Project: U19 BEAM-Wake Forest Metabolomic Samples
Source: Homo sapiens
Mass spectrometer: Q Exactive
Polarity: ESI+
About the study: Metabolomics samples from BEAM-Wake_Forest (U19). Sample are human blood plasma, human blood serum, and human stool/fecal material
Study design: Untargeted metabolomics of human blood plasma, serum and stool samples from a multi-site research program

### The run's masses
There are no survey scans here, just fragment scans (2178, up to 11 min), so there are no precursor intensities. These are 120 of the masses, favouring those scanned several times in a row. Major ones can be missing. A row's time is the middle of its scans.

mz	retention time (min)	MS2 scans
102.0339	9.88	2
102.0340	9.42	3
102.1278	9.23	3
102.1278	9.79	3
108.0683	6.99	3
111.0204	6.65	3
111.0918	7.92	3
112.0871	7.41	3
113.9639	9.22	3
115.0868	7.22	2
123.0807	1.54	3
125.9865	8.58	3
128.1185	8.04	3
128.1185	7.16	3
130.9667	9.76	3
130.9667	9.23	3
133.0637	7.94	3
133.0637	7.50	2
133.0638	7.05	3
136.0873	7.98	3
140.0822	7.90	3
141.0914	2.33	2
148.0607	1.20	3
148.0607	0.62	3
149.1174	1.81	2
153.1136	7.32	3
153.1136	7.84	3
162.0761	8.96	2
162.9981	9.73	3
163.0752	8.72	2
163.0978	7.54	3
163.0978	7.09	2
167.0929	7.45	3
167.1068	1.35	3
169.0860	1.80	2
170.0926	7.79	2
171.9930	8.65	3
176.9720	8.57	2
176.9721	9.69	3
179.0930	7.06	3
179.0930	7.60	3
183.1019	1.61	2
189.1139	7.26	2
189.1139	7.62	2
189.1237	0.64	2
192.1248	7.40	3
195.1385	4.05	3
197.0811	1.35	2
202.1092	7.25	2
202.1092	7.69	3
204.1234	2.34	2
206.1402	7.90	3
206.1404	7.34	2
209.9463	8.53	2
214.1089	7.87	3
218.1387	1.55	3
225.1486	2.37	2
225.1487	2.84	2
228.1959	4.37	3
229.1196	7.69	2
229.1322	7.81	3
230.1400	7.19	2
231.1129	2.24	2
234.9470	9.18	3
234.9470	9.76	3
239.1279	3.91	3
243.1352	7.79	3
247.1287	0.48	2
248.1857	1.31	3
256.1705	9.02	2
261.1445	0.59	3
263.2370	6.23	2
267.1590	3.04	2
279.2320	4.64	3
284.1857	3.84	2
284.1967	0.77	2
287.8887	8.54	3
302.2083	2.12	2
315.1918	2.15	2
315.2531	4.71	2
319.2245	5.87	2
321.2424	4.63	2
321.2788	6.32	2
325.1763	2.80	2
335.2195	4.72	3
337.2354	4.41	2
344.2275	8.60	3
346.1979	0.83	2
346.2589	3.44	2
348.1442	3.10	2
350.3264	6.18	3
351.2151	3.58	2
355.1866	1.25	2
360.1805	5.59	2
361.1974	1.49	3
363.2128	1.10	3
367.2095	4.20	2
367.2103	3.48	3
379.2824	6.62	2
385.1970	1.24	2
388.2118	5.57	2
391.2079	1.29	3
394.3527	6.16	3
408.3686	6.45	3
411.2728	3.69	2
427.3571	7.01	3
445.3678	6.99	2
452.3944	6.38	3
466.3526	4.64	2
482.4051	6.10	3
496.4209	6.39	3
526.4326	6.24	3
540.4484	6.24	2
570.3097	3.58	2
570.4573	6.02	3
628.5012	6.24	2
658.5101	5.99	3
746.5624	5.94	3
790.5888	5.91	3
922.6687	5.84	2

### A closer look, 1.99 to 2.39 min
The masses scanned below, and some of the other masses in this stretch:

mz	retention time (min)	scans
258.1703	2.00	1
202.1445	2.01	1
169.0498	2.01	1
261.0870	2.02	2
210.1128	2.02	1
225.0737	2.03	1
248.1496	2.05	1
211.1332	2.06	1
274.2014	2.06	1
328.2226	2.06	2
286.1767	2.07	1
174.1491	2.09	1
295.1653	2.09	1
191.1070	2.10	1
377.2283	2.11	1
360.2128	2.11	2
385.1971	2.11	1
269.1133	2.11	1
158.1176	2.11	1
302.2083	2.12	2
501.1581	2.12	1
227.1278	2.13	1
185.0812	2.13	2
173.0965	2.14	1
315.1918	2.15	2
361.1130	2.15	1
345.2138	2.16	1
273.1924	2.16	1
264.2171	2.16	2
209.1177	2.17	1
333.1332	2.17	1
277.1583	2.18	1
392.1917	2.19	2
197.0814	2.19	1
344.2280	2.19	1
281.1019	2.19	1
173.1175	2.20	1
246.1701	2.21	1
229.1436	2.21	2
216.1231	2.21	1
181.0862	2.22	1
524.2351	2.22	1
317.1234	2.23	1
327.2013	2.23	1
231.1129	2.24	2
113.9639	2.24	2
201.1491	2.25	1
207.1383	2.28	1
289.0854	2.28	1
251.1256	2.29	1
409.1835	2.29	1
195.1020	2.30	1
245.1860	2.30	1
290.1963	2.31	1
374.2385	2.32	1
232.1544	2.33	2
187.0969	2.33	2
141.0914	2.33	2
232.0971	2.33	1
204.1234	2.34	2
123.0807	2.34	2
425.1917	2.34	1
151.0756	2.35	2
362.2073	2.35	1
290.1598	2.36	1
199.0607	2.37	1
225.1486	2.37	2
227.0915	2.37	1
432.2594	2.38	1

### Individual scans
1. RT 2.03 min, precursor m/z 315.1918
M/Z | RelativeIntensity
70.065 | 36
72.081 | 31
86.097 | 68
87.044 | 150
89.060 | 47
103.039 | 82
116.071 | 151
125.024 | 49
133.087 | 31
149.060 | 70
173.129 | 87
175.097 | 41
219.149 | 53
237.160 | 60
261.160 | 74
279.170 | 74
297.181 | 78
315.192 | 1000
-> Ion formula probably C15H27N2O5+. (p = 0.84).
Peaks:
m/z 315.192 C15H27N2O5+ precursor
m/z 297.181 C15H25N2O4+
m/z 279.170 C15H23N2O3+
m/z 261.160 C15H21N2O2+
m/z 237.160 C13H21N2O2+
m/z 219.149 C13H19N2O+
m/z 175.097 C8H15O4+
m/z 173.129 C8H17N2O2+
m/z 149.060 C9H9O2+
m/z 133.087 C6H13O3+
m/z 125.024 C6H5O3+
m/z 116.071 C5H10NO2+
m/z 103.039 C4H7O3+
m/z 89.060 C4H9O2+
m/z 87.044 C4H7O2+
m/z 86.097 C5H12N+
m/z 72.081 C4H10N+
m/z 70.065 C4H8N+

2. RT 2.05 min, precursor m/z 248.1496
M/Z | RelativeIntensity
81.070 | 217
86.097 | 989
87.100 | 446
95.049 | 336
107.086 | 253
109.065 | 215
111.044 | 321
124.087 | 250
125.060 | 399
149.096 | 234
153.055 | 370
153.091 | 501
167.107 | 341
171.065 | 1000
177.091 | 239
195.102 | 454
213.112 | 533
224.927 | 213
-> Ion formula probably C11H22NO5+. (p = 0.63).
Peaks:
m/z 213.112 C11H17O4+
m/z 195.102 C11H15O3+
m/z 177.091 C11H13O2+
m/z 171.065 C8H11O4+
m/z 167.107 C10H15O2+
m/z 153.091 C9H13O2+
m/z 153.055 C8H9O3+
m/z 149.096 C10H13O+
m/z 125.060 C7H9O2+
m/z 111.044 C6H7O2+
m/z 109.065 C7H9O+
m/z 107.086 C8H11+
m/z 95.049 C6H7O+
m/z 81.070 C6H9+

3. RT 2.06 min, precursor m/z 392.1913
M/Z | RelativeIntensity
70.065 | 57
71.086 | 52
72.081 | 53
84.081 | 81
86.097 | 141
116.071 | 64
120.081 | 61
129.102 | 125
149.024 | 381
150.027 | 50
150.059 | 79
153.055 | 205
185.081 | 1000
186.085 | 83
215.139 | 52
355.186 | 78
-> Likely formula C17H26O9 ([M+NH4]+, ion C17H30NO9+). (p = 0.80).
Peaks:
m/z 185.081 C9H13O4+
m/z 153.055 C8H9O3+
m/z 149.024 C8H5O3+
m/z 71.086 C5H11+

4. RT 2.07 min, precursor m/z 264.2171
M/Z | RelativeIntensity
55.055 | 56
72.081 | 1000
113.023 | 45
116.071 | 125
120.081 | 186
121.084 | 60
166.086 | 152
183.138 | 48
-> Ion formula probably C13H30NO4+. (p = 0.51).
Peaks:
m/z 183.138 C11H19O2+
m/z 120.081 C8H10N+
m/z 116.071 C5H10NO2+
m/z 72.081 C4H10N+
m/z 55.055 C4H7+

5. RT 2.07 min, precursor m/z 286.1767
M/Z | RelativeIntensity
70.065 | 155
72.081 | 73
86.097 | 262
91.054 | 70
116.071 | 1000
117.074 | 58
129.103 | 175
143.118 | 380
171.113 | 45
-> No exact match. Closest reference: Leucylproline, CC(C)CC(N)C(=O)N1CCCC1C(=O)O ([M+H]+ 229.1547), shifted by +57.0215 (+C2H3NO). Ion C13H24N3O4+, neutral C13H23N3O4. The scaffold is a hypothesis.
Peaks:
m/z 143.118 C7H15N2O+
m/z 129.103 C6H13N2O+
m/z 116.071 C5H10NO2+
m/z 86.097 C5H12N+
m/z 72.081 C4H10N+
m/z 70.065 C4H8N+

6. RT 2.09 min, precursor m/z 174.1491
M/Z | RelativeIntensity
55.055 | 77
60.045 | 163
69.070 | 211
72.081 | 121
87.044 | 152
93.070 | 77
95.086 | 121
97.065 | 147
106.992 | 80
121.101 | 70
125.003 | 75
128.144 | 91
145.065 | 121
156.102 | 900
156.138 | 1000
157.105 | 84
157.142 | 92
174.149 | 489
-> The ion is C9H20NO2+. (p = 1.00).
Possible structures for C9H19NO2 [M+H]+ (probability):
9-aminononanoic acid, NCCCCCCCCC(=O)O 20%
not listed 80%
Peaks:
m/z 174.149 C9H20NO2+ precursor
m/z 156.138 C9H18NO+
m/z 128.144 C8H18N+
m/z 121.101 C9H13+
m/z 97.065 C6H9O+
m/z 95.086 C7H11+
m/z 93.070 C7H9+
m/z 87.044 C4H7O2+
m/z 72.081 C4H10N+
m/z 69.070 C5H9+
m/z 60.045 C2H6NO+
m/z 55.055 C4H7+

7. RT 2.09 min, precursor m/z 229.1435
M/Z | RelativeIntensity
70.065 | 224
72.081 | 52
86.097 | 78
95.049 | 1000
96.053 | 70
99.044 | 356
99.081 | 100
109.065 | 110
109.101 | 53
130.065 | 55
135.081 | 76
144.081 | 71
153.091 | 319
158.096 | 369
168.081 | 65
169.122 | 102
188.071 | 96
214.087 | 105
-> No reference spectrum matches. No confident formula. Mass differences fit C2H4O2 to 169.122. Small ions: 169.122 C10H17O2+, 158.096 C11H12N+, 153.091 C9H13O2+, 144.081 C10H10N+, 130.065 C9H8N+, 109.101 C8H13+, 109.065 C7H9O+, 99.081 C6H11O+, 99.044 C5H7O2+, 95.049 C6H7O+, 86.097 C5H12N+, 72.081 C4H10N+, 70.065 C4H8N+. Possible markers: 70.065 (proline immonium).

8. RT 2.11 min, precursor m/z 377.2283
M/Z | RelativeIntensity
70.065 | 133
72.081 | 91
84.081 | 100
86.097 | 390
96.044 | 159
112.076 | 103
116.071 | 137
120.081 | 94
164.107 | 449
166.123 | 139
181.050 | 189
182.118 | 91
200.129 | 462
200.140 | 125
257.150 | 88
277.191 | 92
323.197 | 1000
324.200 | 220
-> Likely formula C17H32N2O7 ([M+H]+, ion C17H33N2O7+). (p = 0.87).
Peaks:
m/z 323.197 C17H27N2O4+
m/z 277.191 C16H25N2O2+
m/z 257.150 C12H21N2O4+
m/z 200.129 C10H18NO3+
m/z 182.118 C10H16NO2+
m/z 181.050 C9H9O4+
m/z 166.123 C10H16NO+
m/z 164.107 C10H14NO+
m/z 120.081 C8H10N+
m/z 116.071 C5H10NO2+
m/z 112.076 C6H10NO+
m/z 96.044 C5H6NO+
m/z 86.097 C5H12N+
m/z 84.081 C5H10N+
m/z 72.081 C4H10N+
m/z 70.065 C4H8N+

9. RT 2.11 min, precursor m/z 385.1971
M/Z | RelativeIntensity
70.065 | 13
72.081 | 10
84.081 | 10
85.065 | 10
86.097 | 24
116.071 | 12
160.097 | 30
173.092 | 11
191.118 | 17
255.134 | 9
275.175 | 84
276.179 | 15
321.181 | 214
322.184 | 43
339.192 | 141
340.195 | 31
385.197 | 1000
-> C18H29N2O7+ fits the precursor's mass; [M+H]+ of C18H28N2O7. Structure not assigned.
Peaks:
m/z 385.197 C18H29N2O7+ precursor
m/z 339.192 C17H27N2O5+
m/z 321.181 C17H25N2O4+
m/z 275.175 C16H23N2O2+
m/z 255.134 C12H19N2O4+
m/z 191.118 C11H15N2O+
m/z 173.092 C7H13N2O3+
m/z 160.097 C7H14NO3+
m/z 116.071 C5H10NO2+
m/z 86.097 C5H12N+
m/z 85.065 C5H9O+
m/z 84.081 C5H10N+
m/z 72.081 C4H10N+
m/z 70.065 C4H8N+

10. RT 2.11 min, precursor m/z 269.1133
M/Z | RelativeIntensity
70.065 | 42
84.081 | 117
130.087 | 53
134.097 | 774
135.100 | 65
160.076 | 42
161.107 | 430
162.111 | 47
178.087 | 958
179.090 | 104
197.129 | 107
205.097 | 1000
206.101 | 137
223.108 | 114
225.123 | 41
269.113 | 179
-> Likely formula C12H16N2O5 ([M+H]+, ion C12H17N2O5+). (p = 0.99). Likely class: Carboxylic acids and derivatives.
Possible structures for C12H16N2O5 [M+H]+ (probability):
NC(CCCCn1c(C=O)ccc1C(=O)O)C(=O)O (in silico) 18%
not listed 82%
Peaks:
m/z 269.113 C12H17N2O5+ precursor
m/z 225.123 C11H17N2O3+
m/z 223.108 C11H15N2O3+
m/z 205.097 C11H13N2O2+
m/z 197.129 C10H17N2O2+
m/z 178.087 C10H12NO2+
m/z 161.107 C10H13N2+
m/z 160.076 C10H10NO+
m/z 134.097 C9H12N+
m/z 130.087 C6H12NO2+
m/z 84.081 C5H10N+
m/z 70.065 C4H8N+

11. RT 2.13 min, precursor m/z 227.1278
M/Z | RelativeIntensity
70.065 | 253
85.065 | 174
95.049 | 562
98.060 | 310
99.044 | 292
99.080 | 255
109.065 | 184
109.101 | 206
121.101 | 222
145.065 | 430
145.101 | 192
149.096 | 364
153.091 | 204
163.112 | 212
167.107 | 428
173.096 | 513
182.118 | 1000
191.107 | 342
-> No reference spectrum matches. No confident formula. Mass differences fit 2 H2O to 191.107, 3 H2O to 173.096, C2H4O2 to 167.107, CH2O2 + H2O to 163.112. Small ions: 163.112 C11H15O+, 153.091 C9H13O2+, 149.096 C10H13O+, 121.101 C9H13+, 109.101 C8H13+, 109.065 C7H9O+, 99.080 C6H11O+, 99.044 C5H7O2+, 95.049 C6H7O+, 85.065 C5H9O+, 70.065 C4H8N+. Possible markers: 70.065 (proline immonium).

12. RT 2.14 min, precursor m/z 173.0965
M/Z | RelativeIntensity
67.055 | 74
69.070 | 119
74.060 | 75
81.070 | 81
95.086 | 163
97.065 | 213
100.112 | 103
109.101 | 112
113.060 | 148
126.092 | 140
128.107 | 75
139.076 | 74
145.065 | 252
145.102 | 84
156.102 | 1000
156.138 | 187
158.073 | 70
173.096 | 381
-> Ion formula probably C12H13O+. May be an in-source fragment. Some main peaks are unassigned, so the spectrum may be mixed.

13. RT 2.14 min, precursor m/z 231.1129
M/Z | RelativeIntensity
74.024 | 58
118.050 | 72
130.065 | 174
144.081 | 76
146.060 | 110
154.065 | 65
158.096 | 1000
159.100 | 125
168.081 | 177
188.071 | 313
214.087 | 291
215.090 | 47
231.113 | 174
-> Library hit: Tetrahydroharman-3-carboxylic acid; C13H14N2O2; [M+H]+; OC(=O)C1Cc2c([nH]c3ccccc23)C(C)N1.
Peaks:
m/z 231.113 C13H15N2O2+ precursor
m/z 214.087 C13H12NO2+
m/z 188.071 C11H10NO2+
m/z 168.081 C12H10N+
m/z 158.096 C11H12N+
m/z 154.065 C11H8N+
m/z 146.060 C9H8NO+
m/z 144.081 C10H10N+
m/z 130.065 C9H8N+ indolylmethyl (quinolinium)
m/z 74.024 C2H4NO2+

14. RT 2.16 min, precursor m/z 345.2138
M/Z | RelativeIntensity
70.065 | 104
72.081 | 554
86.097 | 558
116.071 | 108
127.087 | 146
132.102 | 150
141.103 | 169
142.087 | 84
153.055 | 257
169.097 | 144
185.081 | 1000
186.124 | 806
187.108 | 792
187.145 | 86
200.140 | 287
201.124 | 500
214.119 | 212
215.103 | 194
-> Likely formula C15H28N4O5 ([M+H]+, ion C15H29N4O5+). (p = 0.93).
Peaks:
m/z 215.103 C9H15N2O4+
m/z 214.119 C9H16N3O3+
m/z 201.124 C9H17N2O3+
m/z 200.140 C9H18N3O2+
m/z 187.145 C9H19N2O2+
m/z 187.108 C8H15N2O3+
m/z 186.124 C8H16N3O2+
m/z 185.081 C9H13O4+
m/z 169.097 C8H13N2O2+
m/z 153.055 C8H9O3+
m/z 142.087 C7H12NO2+
m/z 141.103 C7H13N2O+
m/z 132.102 C6H14NO2+
m/z 127.087 C6H11N2O+
m/z 116.071 C5H10NO2+
m/z 86.097 C5H12N+
m/z 72.081 C4H10N+
m/z 70.065 C4H8N+

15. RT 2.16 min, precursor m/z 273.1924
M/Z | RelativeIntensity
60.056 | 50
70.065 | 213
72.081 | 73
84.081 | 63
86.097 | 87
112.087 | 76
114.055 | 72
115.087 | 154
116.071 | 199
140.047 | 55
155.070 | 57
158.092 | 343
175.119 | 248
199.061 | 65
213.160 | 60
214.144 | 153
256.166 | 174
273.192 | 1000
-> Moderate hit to Arg-C6:0, CCCCCC(=O)NC(CCCNC(=N)N)C(=O)O; C12H24N4O3 as [M+H]+. The formula is firmer than the structure.
Peaks:
m/z 273.192 C12H25N4O3+ precursor
m/z 256.166 C12H22N3O3+
m/z 214.144 C11H20NO3+
m/z 213.160 C11H21N2O2+
m/z 175.119 C6H15N4O2+
m/z 158.092 C6H12N3O2+
m/z 116.071 C5H10NO2+
m/z 115.087 C5H11N2O+
m/z 114.055 C5H8NO2+
m/z 112.087 C5H10N3+
m/z 72.081 C4H10N+
m/z 70.065 C4H8N+

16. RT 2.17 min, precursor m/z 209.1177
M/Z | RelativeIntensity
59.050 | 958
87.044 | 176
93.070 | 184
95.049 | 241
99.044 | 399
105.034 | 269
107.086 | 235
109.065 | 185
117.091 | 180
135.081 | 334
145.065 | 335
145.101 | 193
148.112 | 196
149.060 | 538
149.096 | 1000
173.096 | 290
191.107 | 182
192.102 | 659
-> The ion is C12H17O3+. (p = 0.99).
Peaks:
m/z 191.107 C12H15O2+
m/z 173.096 C12H13O+
m/z 149.096 C10H13O+
m/z 149.060 C9H9O2+
m/z 145.101 C11H13+
m/z 145.065 C10H9O+
m/z 135.081 C9H11O+
m/z 117.091 C6H13O2+
m/z 109.065 C7H9O+
m/z 107.086 C8H11+
m/z 105.034 C7H5O+
m/z 99.044 C5H7O2+
m/z 95.049 C6H7O+
m/z 93.070 C7H9+
m/z 87.044 C4H7O2+
m/z 59.050 C3H7O+

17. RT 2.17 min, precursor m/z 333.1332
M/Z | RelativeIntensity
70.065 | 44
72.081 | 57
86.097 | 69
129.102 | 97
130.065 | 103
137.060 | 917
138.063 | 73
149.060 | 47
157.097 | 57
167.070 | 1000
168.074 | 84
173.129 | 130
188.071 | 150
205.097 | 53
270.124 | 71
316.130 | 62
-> The ion is C18H21O6+. (p = 1.00).
Peaks:
m/z 167.070 C9H11O3+
m/z 149.060 C9H9O2+
m/z 137.060 C8H9O2+

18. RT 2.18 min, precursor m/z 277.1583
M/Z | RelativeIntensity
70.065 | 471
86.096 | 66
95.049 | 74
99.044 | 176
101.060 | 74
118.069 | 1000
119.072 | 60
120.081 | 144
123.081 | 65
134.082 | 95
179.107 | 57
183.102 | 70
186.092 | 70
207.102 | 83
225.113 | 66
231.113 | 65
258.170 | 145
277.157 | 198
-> Likely formula C12H24N2O3S ([M+H]+, ion C12H25N2O3S+). A better scan would help confirm this. (p = 0.93).
Peaks:
m/z 277.157 C12H25N2O3S+ precursor
m/z 183.102 C10H15O3+
m/z 179.107 C11H15O2+
m/z 134.082 C5H12NO3+
m/z 123.081 C8H11O+
m/z 120.081 C8H10N+
m/z 118.069 C5H12NS+
m/z 101.060 C5H9O2+
m/z 99.044 C5H7O2+
m/z 95.049 C6H7O+
m/z 86.096 C5H12N+
m/z 70.065 C4H8N+

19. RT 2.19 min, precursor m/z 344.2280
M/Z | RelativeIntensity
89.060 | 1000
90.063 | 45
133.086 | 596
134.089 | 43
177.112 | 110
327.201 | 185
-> [M+NH4]+ of C14H30O8: heptaethylene glycol, OCCOCCOCCOCCOCCOCCOCCO, or an isomer much like it. (p = 0.98).
Possible structures for C14H30O8 [M+NH4]+ (probability):
heptaethylene glycol, OCCOCCOCCOCCOCCOCCOCCO 48%
not listed 52%
Peaks:
m/z 327.201 C14H31O8+
m/z 177.112 C8H17O4+
m/z 133.086 C6H13O3+
m/z 89.060 C4H9O2+

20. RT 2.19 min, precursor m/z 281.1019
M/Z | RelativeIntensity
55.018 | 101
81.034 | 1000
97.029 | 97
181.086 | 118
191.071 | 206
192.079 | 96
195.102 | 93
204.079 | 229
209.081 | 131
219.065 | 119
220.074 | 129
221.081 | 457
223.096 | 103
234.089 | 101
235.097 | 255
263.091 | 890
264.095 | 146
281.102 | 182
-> The ion is C14H17O6+. (p = 0.99).
Peaks:
m/z 281.102 C14H17O6+ precursor
m/z 263.091 C14H15O5+
m/z 235.097 C13H15O4+
m/z 234.089 C13H14O4+•
m/z 223.096 C12H15O4+
m/z 221.081 C12H13O4+
m/z 220.074 C12H12O4+•
m/z 219.065 C12H11O4+
m/z 209.081 C11H13O4+
m/z 204.079 C12H12O3+•
m/z 195.102 C11H15O3+
m/z 191.071 C11H11O3+
m/z 181.086 C10H13O3+
m/z 97.029 C5H5O2+
m/z 81.034 C5H5O+
m/z 55.018 C3H3O+

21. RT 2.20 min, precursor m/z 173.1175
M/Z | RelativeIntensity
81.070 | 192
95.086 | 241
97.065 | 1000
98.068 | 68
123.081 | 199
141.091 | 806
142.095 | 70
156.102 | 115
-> The ion is C9H17O3+. (p = 1.00).
Peaks:
m/z 141.091 C8H13O2+
m/z 123.081 C8H11O+
m/z 97.065 C6H9O+
m/z 95.086 C7H11+
m/z 81.070 C6H9+

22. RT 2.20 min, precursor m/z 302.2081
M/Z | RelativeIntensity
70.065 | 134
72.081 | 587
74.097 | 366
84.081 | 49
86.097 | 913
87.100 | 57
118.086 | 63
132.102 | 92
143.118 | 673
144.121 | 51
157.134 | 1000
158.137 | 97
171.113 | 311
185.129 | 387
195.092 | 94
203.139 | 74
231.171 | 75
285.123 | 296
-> Likely formula C14H27N3O4 ([M+H]+, ion C14H28N3O4+). (p = 0.97).
Peaks:
m/z 231.171 C11H23N2O3+
m/z 203.139 C9H19N2O3+
m/z 185.129 C9H17N2O2+
m/z 171.113 C8H15N2O2+
m/z 157.134 C8H17N2O+
m/z 143.118 C7H15N2O+
m/z 132.102 C6H14NO2+
m/z 118.086 C5H12NO2+
m/z 86.097 C5H12N+
m/z 84.081 C5H10N+
m/z 74.097 C4H12N+
m/z 72.081 C4H10N+
m/z 70.065 C4H8N+

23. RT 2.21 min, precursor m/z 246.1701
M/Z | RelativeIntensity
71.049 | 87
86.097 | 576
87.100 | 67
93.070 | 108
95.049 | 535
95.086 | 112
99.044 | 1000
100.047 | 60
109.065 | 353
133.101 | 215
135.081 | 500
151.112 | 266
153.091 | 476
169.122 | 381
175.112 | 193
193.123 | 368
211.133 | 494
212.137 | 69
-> The ion is C12H24NO4+. (p = 1.00).
Peaks:
m/z 211.133 C12H19O3+
m/z 193.123 C12H17O2+
m/z 175.112 C12H15O+
m/z 169.122 C10H17O2+
m/z 153.091 C9H13O2+
m/z 151.112 C10H15O+
m/z 135.081 C9H11O+
m/z 133.101 C10H13+
m/z 109.065 C7H9O+
m/z 99.044 C5H7O2+
m/z 95.086 C7H11+
m/z 95.049 C6H7O+
m/z 93.070 C7H9+
m/z 71.049 C4H7O+

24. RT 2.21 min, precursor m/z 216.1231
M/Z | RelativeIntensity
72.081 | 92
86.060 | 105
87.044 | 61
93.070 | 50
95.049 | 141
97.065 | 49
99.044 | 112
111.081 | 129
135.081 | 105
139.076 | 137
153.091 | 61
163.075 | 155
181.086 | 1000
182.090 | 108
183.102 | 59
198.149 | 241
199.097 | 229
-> The ion is C10H18NO4+. (p = 1.00).
Peaks:
m/z 199.097 C10H15O4+
m/z 181.086 C10H13O3+
m/z 163.075 C10H11O2+
m/z 153.091 C9H13O2+
m/z 139.076 C8H11O2+
m/z 135.081 C9H11O+
m/z 111.081 C7H11O+
m/z 99.044 C5H7O2+
m/z 97.065 C6H9O+
m/z 95.049 C6H7O+
m/z 93.070 C7H9+
m/z 87.044 C4H7O2+

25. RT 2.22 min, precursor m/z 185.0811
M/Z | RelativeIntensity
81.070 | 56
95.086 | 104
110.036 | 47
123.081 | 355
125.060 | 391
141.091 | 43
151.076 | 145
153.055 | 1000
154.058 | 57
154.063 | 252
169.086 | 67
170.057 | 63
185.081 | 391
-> The ion is C9H13O4+. (p = 1.00).
Peaks:
m/z 185.081 C9H13O4+ precursor
m/z 154.063 C8H10O3+•
m/z 153.055 C8H9O3+
m/z 141.091 C8H13O2+
m/z 125.060 C7H9O2+
m/z 123.081 C8H11O+
m/z 95.086 C7H11+
m/z 81.070 C6H9+

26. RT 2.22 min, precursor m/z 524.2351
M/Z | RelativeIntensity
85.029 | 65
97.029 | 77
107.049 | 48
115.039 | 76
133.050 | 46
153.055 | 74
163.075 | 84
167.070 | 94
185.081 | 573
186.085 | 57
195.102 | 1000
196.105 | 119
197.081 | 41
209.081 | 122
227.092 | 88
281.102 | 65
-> Likely formula C22H34O13 ([M+NH4]+, ion C22H38NO13+). (p = 0.99).
Peaks:
m/z 281.102 C14H17O6+
m/z 227.092 C11H15O5+
m/z 209.081 C11H13O4+
m/z 197.081 C10H13O4+
m/z 195.102 C11H15O3+
m/z 185.081 C9H13O4+
m/z 167.070 C9H11O3+
m/z 163.075 C10H11O2+
m/z 153.055 C8H9O3+
m/z 133.050 C5H9O4+
m/z 115.039 C5H7O3+
m/z 107.049 C7H7O+
m/z 97.029 C5H5O2+
m/z 85.029 C4H5O2+

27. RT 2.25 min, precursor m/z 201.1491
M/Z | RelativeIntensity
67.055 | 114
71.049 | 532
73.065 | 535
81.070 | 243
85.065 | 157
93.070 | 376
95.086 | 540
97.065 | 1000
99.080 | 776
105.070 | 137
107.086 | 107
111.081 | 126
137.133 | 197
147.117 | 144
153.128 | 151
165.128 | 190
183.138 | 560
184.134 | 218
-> The ion is C11H21O3+. (p = 1.00).
Peaks:
m/z 183.138 C11H19O2+
m/z 165.128 C11H17O+
m/z 153.128 C10H17O+
m/z 147.117 C11H15+
m/z 137.133 C10H17+
m/z 111.081 C7H11O+
m/z 107.086 C8H11+
m/z 105.070 C8H9+
m/z 99.080 C6H11O+
m/z 97.065 C6H9O+
m/z 95.086 C7H11+
m/z 93.070 C7H9+
m/z 85.065 C5H9O+
m/z 81.070 C6H9+
m/z 73.065 C4H9O+
m/z 71.049 C4H7O+
m/z 67.055 C5H7+

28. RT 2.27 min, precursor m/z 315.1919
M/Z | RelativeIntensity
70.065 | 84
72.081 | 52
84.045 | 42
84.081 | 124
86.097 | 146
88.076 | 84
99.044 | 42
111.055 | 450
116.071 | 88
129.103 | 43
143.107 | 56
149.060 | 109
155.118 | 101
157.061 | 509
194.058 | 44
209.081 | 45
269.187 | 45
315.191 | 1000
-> Ion formula probably C15H27N2O5+. The call may need more than this one scan. (p = 0.71).
Peaks:
m/z 315.191 C15H27N2O5+ precursor
m/z 269.187 C14H25N2O3+
m/z 157.061 C6H9N2O3+
m/z 155.118 C8H15N2O+
m/z 149.060 C9H9O2+
m/z 143.107 C8H15O2+
m/z 129.103 C6H13N2O+
m/z 116.071 C5H10NO2+
m/z 111.055 C5H7N2O+
m/z 99.044 C5H7O2+
m/z 88.076 C4H10NO+
m/z 86.097 C5H12N+
m/z 84.081 C5H10N+
m/z 84.045 C4H6NO+
m/z 72.081 C4H10N+
m/z 70.065 C4H8N+

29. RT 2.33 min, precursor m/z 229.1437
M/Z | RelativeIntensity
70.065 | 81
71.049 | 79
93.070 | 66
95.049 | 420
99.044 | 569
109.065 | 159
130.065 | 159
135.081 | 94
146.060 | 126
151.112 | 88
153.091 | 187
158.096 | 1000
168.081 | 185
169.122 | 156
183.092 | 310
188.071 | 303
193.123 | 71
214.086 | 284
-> The ion is C12H21O4+. A better scan would help confirm this. Some main peaks are unassigned, so the spectrum may be mixed.

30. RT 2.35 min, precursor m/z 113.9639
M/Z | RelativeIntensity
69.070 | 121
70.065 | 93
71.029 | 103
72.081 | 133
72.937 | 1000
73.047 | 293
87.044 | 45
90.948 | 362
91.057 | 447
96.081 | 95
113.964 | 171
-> Reads as iron adduct ion (FeC2H4NO+). (p = 0.97)

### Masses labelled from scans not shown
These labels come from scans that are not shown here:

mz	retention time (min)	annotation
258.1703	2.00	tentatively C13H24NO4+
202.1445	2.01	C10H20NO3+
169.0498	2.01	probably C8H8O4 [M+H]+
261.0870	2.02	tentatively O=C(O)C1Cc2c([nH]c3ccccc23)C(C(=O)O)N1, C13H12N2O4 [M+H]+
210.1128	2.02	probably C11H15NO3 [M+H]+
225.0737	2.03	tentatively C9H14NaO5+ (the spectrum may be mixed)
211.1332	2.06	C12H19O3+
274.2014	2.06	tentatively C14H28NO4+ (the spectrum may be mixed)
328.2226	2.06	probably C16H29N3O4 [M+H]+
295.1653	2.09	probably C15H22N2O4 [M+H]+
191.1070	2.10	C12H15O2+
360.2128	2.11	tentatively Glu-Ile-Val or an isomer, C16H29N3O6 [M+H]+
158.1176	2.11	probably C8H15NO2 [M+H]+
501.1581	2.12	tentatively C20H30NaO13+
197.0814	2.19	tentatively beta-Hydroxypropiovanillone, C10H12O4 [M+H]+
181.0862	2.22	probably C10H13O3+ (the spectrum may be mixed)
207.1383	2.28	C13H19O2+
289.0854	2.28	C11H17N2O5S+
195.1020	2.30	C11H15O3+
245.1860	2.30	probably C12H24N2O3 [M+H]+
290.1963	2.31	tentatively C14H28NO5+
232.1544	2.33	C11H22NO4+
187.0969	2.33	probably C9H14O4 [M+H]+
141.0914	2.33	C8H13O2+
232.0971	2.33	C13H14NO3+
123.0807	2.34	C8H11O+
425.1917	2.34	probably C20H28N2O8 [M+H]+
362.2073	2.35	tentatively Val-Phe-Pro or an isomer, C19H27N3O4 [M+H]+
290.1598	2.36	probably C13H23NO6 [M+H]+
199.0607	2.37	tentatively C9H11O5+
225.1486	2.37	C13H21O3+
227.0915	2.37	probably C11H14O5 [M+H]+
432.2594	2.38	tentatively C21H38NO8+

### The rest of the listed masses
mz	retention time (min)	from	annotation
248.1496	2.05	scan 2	tentatively C11H22NO5+
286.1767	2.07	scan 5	probably C13H23N3O4 [M+H]+
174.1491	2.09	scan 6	C9H20NO2+
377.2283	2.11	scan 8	probably C17H32N2O7 [M+H]+
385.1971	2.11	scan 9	probably C18H28N2O7 [M+H]+
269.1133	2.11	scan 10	probably C12H16N2O5 [M+H]+
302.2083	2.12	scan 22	probably C14H27N3O4 [M+H]+
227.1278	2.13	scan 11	unknown
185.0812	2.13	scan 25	C9H13O4+
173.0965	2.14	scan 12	tentatively C12H13O+ (the spectrum may be mixed)
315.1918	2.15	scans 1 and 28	tentatively C15H27N2O5+
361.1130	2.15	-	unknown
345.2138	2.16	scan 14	probably C15H28N4O5 [M+H]+
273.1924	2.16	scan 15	tentatively Arg-C6:0 or an isomer, C12H24N4O3 [M+H]+
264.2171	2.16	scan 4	tentatively C13H30NO4+
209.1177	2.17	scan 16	C12H17O3+
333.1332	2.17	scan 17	C18H21O6+
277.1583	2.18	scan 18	probably C12H24N2O3S [M+H]+
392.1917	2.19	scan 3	probably C17H26O9 [M+NH4]+
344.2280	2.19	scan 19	heptaethylene glycol or an isomer, C14H30O8 [M+NH4]+, usually a lab contaminant
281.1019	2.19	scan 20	C14H17O6+
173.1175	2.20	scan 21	C9H17O3+
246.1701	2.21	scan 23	C12H24NO4+
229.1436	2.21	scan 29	probably C12H21O4+ (the spectrum may be mixed)
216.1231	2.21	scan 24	C10H18NO4+
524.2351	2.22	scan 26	probably C22H34O13 [M+NH4]+
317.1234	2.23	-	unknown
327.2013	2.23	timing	probably [M+H]+ of the molecule that gives 344.2280 (heptaethylene glycol or an isomer), usually a lab contaminant
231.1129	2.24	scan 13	putatively Tetrahydroharman-3-carboxylic acid, C13H14N2O2 [M+H]+
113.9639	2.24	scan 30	probably an iron adduct ion
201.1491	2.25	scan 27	C11H21O3+
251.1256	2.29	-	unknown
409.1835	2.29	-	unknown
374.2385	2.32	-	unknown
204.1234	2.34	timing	probably [M+NH4]+ of the molecule that gives 187.0969 (C9H14O4)
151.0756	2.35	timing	probably [M+H-2H2O]+ of the molecule that gives 187.0969 (C9H14O4)

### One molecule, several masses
- At 2.19 min, 2 masses probably come from one molecule, heptaethylene glycol or an isomer (C14H30O8), usually a lab contaminant: 344.2280 [M+NH4]+ and 327.2013 [M+H]+.
- At 2.33 min, 3 masses probably come from one molecule, C9H14O4: 187.0969 [M+H]+, 204.1234 [M+NH4]+ and 151.0756 [M+H-2H2O]+.